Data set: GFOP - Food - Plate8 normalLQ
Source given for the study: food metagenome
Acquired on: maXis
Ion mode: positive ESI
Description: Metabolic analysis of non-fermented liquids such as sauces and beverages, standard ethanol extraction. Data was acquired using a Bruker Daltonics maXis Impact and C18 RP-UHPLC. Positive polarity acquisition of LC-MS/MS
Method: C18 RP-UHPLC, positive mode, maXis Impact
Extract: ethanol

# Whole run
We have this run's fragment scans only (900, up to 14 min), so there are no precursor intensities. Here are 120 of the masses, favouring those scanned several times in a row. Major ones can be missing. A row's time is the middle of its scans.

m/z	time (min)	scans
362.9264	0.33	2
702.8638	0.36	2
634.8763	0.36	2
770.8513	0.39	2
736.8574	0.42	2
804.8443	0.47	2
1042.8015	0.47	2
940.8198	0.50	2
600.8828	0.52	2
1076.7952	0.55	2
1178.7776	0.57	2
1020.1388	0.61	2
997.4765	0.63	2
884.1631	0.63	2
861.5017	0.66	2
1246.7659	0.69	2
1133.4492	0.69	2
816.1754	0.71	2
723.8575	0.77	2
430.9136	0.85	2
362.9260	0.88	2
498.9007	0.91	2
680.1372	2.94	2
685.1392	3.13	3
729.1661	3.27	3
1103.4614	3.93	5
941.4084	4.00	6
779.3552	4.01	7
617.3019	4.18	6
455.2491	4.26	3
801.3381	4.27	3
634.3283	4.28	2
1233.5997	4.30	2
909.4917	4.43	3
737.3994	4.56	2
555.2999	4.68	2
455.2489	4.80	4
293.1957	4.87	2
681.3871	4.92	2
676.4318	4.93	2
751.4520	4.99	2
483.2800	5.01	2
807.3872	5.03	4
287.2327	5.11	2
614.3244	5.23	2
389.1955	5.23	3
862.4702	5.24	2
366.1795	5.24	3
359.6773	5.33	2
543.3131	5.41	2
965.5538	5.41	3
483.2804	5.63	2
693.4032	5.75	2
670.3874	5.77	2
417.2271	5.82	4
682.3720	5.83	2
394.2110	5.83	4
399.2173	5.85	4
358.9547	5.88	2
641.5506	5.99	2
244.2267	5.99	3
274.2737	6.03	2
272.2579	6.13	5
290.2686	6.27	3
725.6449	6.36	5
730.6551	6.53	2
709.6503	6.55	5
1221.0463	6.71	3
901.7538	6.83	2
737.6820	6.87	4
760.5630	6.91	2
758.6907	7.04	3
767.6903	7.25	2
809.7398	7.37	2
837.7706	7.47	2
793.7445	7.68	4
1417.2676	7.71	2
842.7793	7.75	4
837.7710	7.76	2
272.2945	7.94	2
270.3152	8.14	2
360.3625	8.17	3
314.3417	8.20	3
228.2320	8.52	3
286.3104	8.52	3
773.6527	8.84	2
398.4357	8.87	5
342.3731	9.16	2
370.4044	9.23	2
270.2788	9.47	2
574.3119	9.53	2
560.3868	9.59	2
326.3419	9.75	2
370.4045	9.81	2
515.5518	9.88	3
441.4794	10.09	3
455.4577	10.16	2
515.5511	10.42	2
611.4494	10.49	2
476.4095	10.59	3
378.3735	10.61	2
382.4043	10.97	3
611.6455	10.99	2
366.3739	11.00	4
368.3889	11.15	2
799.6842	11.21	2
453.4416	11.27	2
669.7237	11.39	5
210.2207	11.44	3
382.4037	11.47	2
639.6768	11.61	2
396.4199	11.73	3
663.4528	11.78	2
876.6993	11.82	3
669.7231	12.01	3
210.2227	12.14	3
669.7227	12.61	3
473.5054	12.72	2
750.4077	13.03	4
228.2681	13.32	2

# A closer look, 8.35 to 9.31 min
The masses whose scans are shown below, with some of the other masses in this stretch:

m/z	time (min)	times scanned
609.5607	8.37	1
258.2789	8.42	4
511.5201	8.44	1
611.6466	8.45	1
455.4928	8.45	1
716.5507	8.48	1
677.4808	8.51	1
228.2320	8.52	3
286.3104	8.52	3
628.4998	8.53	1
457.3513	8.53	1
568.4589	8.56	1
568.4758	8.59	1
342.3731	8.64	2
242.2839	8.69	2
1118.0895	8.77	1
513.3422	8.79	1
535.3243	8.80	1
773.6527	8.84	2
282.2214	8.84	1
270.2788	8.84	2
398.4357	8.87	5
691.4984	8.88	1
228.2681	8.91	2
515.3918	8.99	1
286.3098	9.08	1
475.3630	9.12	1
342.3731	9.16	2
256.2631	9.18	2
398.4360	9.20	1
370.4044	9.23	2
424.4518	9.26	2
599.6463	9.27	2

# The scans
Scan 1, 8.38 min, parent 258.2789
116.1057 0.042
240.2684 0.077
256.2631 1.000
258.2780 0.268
Tentative composition C16H36NO+.

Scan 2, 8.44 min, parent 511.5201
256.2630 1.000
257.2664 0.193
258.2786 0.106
Tentative composition C32H67N2O2+. Another ion of the same compound would help confirm this.
Peaks: 258.2786: C16H36NO+; 256.2630: C16H34NO+

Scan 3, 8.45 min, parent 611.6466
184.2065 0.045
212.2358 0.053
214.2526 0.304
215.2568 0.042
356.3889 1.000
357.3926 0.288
Ranked ion formulas (unconfirmed): C39H83N2O2+, score 0.16.

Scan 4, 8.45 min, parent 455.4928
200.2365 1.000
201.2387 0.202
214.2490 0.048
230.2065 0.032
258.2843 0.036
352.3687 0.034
Ranked ion formulas (unconfirmed): C29H63N2O+, score 0.41.

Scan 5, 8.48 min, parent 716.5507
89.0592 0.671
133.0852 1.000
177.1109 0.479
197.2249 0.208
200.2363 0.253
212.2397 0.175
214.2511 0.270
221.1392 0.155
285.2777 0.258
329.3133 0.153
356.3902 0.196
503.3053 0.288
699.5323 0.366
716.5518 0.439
Tentative composition C36H78NO12+.
Peaks: 716.5518: precursor; 503.3053: C22H47O12+; 285.2777: C18H37O2+; 221.1392: C13H19NO2+•; 214.2511: C14H32N+; 200.2363: C13H30N+; 197.2249: C14H29+; 177.1109: C8H17O4+; 133.0852: C6H13O3+; 89.0592: C4H9O2+

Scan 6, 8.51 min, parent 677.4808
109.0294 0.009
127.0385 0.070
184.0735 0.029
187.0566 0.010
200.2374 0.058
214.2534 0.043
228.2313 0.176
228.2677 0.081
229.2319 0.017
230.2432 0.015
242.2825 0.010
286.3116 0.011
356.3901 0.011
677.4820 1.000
Tentative composition C34H70NaO11+. Another ion of the same compound would help confirm this.

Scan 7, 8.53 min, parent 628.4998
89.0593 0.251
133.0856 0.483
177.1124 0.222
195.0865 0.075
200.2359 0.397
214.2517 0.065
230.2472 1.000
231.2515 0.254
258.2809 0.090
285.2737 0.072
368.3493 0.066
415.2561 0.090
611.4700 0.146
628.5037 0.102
Composition C32H70NO10+; not identified further. Class: Organooxygen compounds.
Peaks: 628.5037: precursor; 611.4700: C32H67O10+ (loss of NH3); 230.2472: C14H32NO+; 214.2517: C14H32N+; 200.2359: C13H30N+; 195.0865: C7H15O6+; 133.0856: C6H13O3+; 89.0593: C4H9O2+

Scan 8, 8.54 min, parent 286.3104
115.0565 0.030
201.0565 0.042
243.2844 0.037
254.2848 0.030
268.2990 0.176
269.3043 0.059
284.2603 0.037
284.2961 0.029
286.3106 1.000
Likely the lipid SPB 18:0;O (C18H39NO, [M+H]+).

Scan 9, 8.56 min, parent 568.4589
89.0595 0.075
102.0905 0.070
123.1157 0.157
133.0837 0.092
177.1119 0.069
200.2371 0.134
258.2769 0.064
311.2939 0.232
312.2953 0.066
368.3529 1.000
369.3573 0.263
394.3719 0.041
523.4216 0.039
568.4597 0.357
Likely formula C33H61NO6 ([M+H]+, ion C33H62NO6+).

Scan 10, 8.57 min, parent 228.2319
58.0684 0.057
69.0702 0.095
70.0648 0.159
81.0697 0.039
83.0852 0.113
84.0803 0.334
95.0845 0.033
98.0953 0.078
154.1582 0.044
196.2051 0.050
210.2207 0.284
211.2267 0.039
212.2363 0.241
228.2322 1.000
Composition C14H30NO+; not identified further.
Peaks: 228.2322: precursor; 210.2207: C14H28N+ (loss of H2O); 196.2051: C13H26N+ (loss of CH4O); 154.1582: C10H20N+ (loss of C4H10O); 98.0953: C6H12N+; 95.0845: C7H11+; 84.0803: C5H10N+; 83.0852: C6H11+; 81.0697: C6H9+; 70.0648: C4H8N+; 69.0702: C5H9+

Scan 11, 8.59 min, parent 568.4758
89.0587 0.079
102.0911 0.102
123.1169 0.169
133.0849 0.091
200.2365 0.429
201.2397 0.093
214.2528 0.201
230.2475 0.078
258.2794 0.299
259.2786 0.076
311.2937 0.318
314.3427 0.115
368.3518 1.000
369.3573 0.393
Fragments with one fitting formula: 123.1169 C9H15+, 102.0911 C5H12NO+, 89.0587 C4H9O2+. Ranked ion formulas (unconfirmed): C37H62NO3+, score 0.15.

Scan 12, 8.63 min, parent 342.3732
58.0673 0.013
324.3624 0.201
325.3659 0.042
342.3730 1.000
Composition C22H48NO+; not identified further.
Chance of each structure for C22H47NO [M+H]+: 0.13 19-(ethylamino)-2-methylnonadecan-2-ol, CCNCCCCCCCCCCCCCCCCCC(C)(C)O; 0.05 1-(hexylamino)hexadecan-2-ol, CCCCCCCCCCCCCCC(O)CNCCCCCC; 0.82 other
Peaks: 342.3730: precursor; 324.3624: C22H46N+ (loss of H2O)

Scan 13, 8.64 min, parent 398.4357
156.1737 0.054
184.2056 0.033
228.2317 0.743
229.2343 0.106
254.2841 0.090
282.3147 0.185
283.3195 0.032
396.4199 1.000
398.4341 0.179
Composition C26H56NO+; not identified further.

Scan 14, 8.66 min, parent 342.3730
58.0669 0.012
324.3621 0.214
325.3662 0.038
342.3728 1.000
Composition C22H48NO+; not identified further.
Chance of each structure for C22H47NO [M+H]+: 0.13 19-(ethylamino)-2-methylnonadecan-2-ol, CCNCCCCCCCCCCCCCCCCCC(C)(C)O; 0.05 1-(hexylamino)hexadecan-2-ol, CCCCCCCCCCCCCCC(O)CNCCCCCC; 0.82 other
Peaks: 342.3728: precursor; 324.3621: C22H46N+ (loss of H2O)

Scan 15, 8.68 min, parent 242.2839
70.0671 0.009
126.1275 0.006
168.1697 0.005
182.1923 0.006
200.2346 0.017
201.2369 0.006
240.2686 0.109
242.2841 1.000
Mass differences fit C3H6 to 200.2346. Ranked ion formulas (unconfirmed): C16H36N+, score 0.67.

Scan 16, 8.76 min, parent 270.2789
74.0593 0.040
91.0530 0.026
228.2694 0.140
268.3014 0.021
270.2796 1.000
Likely formula C17H35NO ([M+H]+, ion C17H36NO+).

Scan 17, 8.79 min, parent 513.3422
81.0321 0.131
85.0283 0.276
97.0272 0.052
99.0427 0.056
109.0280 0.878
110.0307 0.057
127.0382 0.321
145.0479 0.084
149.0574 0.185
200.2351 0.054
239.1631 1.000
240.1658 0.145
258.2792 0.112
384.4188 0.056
Tentative composition C28H49O8+.
Peaks: 239.1631: C14H23O3+; 145.0479: C6H9O4+; 127.0382: C6H7O3+; 109.0280: C6H5O2+; 99.0427: C5H7O2+; 97.0272: C5H5O2+; 85.0283: C4H5O2+; 81.0321: C5H5O+

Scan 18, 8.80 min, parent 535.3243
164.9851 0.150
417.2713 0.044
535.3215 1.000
Tentative composition C28H48NaO8+. Another ion of the same compound would help confirm this.

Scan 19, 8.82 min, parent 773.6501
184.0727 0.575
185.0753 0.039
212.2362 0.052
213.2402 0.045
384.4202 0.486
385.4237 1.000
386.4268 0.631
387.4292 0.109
[M+H]+ of SM 39:1;O2, C44H89N2O6P (rule-based lipid annotation).
Peaks: 384.4202: C25H54NO+; 212.2362: C14H30N+; 184.0727: C5H15NO4P+

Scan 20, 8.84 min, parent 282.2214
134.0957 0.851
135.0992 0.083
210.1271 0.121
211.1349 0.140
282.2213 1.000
Tentatively N-phenyl-4-(2,4,4-trimethylpentan-2-yl)aniline, CC(C)(C)CC(C)(C)c1ccc(Nc2ccccc2)cc1 (C20H27N, [M+H]+). Class: Benzene and substituted derivatives.
Chance of each structure for C20H27N [M+H]+: 0.58 N-phenyl-4-(2,4,4-trimethylpentan-2-yl)aniline, CC(C)(C)CC(C)(C)c1ccc(Nc2ccccc2)cc1; 0.10 DBDPA, CC(C)(C)c1ccc(Nc2ccc(C(C)(C)C)cc2)cc1; 0.06 4-(2-methylheptan-2-yl)-N-phenylaniline, CCCCCC(C)(C)c1ccc(Nc2ccccc2)cc1; 0.26 other
Peaks: 282.2213: precursor; 211.1349: C15H17N+•; 210.1271: C15H16N+ (loss of C5H12); 134.0957: C9H12N+

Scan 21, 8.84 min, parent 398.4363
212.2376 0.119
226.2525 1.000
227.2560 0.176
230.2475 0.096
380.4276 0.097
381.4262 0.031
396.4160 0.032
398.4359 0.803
Composition C26H56NO+; not identified further. Class: Organonitrogen compounds.
Chance of each structure for C26H55NO [M+H]+: 0.21 N-dodecyl-N-ethyldodecan-1-amine oxide, CCCCCCCCCCCC[N+]([O-])(CC)CCCCCCCCCCCC; 0.79 other
Peaks: 398.4359: precursor; 230.2475: C14H32NO+; 226.2525: C15H32N+

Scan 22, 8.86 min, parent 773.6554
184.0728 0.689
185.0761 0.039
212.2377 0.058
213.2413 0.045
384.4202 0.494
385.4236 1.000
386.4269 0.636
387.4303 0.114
SM 39:1;O2, C44H89N2O6P, [M+H]+; sphingomyelin by its class-specific fragments.
Peaks: 384.4202: C25H54NO+; 184.0728: C5H15NO4P+

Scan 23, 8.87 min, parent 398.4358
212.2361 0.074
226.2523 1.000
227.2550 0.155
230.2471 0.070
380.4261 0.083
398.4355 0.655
Composition C26H56NO+; not identified further. Class: Organonitrogen compounds.
Chance of each structure for C26H55NO [M+H]+: 0.21 N-dodecyl-N-ethyldodecan-1-amine oxide, CCCCCCCCCCCC[N+]([O-])(CC)CCCCCCCCCCCC; 0.79 other
Peaks: 398.4355: precursor; 230.2471: C14H32NO+; 226.2523: C15H32N+; 212.2361: C14H30N+

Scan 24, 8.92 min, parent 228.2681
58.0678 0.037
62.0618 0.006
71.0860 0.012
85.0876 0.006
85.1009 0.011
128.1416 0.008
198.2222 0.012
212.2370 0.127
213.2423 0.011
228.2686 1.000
Composition C15H34N+; not identified further. Class: Organonitrogen compounds.
Peaks: 228.2686: precursor; 212.2370: C14H30N+ (loss of CH4); 85.1009: C6H13+; 71.0860: C5H11+

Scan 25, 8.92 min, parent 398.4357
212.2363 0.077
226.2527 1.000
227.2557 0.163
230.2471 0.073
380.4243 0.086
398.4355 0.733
Composition C26H56NO+; not identified further. Class: Organonitrogen compounds.
Chance of each structure for C26H55NO [M+H]+: 0.21 N-dodecyl-N-ethyldodecan-1-amine oxide, CCCCCCCCCCCC[N+]([O-])(CC)CCCCCCCCCCCC; 0.79 other
Peaks: 398.4355: precursor; 380.4243: C26H54N+ (loss of H2O); 230.2471: C14H32NO+; 226.2527: C15H32N+; 212.2363: C14H30N+

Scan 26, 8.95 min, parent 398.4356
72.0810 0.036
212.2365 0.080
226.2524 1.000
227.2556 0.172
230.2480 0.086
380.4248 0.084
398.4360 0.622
Composition C26H56NO+; not identified further. Class: Organonitrogen compounds.
Chance of each structure for C26H55NO [M+H]+: 0.21 N-dodecyl-N-ethyldodecan-1-amine oxide, CCCCCCCCCCCC[N+]([O-])(CC)CCCCCCCCCCCC; 0.79 other
Peaks: 398.4360: precursor; 380.4248: C26H54N+ (loss of H2O); 230.2480: C14H32NO+; 226.2524: C15H32N+; 212.2365: C14H30N+

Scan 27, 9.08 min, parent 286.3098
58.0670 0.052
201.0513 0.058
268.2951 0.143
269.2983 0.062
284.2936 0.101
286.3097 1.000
Composition C18H40NO+; not identified further.

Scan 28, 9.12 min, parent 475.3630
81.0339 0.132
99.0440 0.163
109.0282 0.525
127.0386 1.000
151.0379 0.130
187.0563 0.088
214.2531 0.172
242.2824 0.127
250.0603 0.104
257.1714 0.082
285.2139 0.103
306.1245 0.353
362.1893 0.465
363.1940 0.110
Fragments with one fitting formula: 127.0386 C6H7O3+, 109.0282 C6H5O2+, 99.0440 C5H7O2+, 81.0339 C5H5O+.

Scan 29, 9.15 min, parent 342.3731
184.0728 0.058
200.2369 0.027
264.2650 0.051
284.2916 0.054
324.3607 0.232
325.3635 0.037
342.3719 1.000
Likely formula C22H47NO ([M+H]+, ion C22H48NO+).
Peaks: 342.3719: precursor; 324.3607: C22H46N+ (loss of H2O); 284.2916: C18H38NO+ (loss of C4H10); 200.2369: C13H30N+

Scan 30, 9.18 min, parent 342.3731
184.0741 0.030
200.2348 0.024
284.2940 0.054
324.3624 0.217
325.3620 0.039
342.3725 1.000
Likely formula C22H47NO ([M+H]+, ion C22H48NO+).
Peaks: 342.3725: precursor; 324.3624: C22H46N+ (loss of H2O); 284.2940: C18H38NO+ (loss of C4H10)

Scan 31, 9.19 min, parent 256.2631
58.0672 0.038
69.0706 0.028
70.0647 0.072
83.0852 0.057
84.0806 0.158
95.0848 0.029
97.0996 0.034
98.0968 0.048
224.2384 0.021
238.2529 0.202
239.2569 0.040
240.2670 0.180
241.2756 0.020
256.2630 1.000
Likely formula C16H33NO ([M+H]+, ion C16H34NO+).
Peaks: 256.2630: precursor; 238.2529: C16H32N+ (loss of H2O); 98.0968: C6H12N+; 95.0848: C7H11+; 84.0806: C5H10N+; 83.0852: C6H11+; 70.0647: C4H8N+

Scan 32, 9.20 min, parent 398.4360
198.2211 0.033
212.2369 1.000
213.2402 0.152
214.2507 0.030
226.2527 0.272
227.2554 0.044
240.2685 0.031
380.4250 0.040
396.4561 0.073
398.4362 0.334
Composition C26H56NO+; not identified further.
Peaks: 398.4362: precursor; 380.4250: C26H54N+ (loss of H2O); 226.2527: C15H32N+; 212.2369: C14H30N+

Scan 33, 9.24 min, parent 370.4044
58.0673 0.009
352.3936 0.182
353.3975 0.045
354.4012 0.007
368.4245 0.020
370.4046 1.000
Likely formula C24H51NO ([M+H]+, ion C24H52NO+).
Chance of each structure for C24H51NO [M+H]+: 0.08 CCCCCCCCCCCCCCCCCCCCCNCC(C)O (in silico); 0.05 1-aminotetracosan-2-ol, CCCCCCCCCCCCCCCCCCCCCCC(O)CN; 0.87 other
Peaks: 370.4046: precursor; 352.3936: C24H50N+ (loss of H2O)

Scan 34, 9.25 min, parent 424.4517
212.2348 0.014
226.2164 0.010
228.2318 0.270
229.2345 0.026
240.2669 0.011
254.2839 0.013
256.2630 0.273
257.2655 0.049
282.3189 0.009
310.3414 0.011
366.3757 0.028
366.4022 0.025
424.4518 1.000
Composition C28H58NO+; not identified further.
Peaks: 424.4518: precursor; 256.2630: C16H34NO+; 254.2839: C17H36N+; 240.2669: C16H34N+; 228.2318: C14H30NO+

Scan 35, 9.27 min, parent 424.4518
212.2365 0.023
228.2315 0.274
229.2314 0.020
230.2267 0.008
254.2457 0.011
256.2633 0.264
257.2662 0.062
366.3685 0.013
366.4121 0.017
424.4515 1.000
Composition C28H58NO+; not identified further.
Peaks: 424.4515: precursor; 256.2633: C16H34NO+; 228.2315: C14H30NO+; 212.2365: C14H30N+

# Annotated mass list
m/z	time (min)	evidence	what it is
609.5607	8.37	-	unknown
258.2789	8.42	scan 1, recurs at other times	tentatively C16H36NO+ (perhaps background, or a peak's tail)
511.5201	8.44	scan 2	tentatively C32H67N2O2+
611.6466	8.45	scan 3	unknown
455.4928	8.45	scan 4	unknown
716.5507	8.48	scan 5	tentatively C36H78NO12+
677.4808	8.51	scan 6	tentatively C34H70NaO11+
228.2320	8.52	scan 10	C14H30NO+
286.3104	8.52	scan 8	likely SPB 18:0;O, C18H39NO [M+H]+
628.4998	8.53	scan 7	C32H70NO10+
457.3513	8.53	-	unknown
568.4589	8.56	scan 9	probably C33H61NO6 [M+H]+
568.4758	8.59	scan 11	unknown
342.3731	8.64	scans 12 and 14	C22H48NO+
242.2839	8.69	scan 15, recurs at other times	unknown (perhaps background, or a peak's tail)
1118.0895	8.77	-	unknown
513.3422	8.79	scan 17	tentatively C28H49O8+
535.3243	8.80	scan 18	tentatively C28H48NaO8+
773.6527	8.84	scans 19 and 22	SM 39:1;O2, C44H89N2O6P [M+H]+
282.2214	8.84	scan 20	tentatively N-phenyl-4-(2,4,4-trimethylpentan-2-yl)aniline, C20H27N [M+H]+, usually a lab contaminant
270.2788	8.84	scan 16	probably C17H35NO [M+H]+
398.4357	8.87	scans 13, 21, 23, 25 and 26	probably C26H56NO+
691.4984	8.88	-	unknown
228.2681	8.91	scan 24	C15H34N+
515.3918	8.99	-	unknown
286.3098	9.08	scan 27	probably C18H40NO+
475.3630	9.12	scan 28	unknown
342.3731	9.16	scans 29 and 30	probably C22H47NO [M+H]+
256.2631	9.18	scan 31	probably C16H33NO [M+H]+
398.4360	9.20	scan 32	C26H56NO+
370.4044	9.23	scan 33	probably C24H51NO [M+H]+
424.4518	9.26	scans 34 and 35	C28H58NO+
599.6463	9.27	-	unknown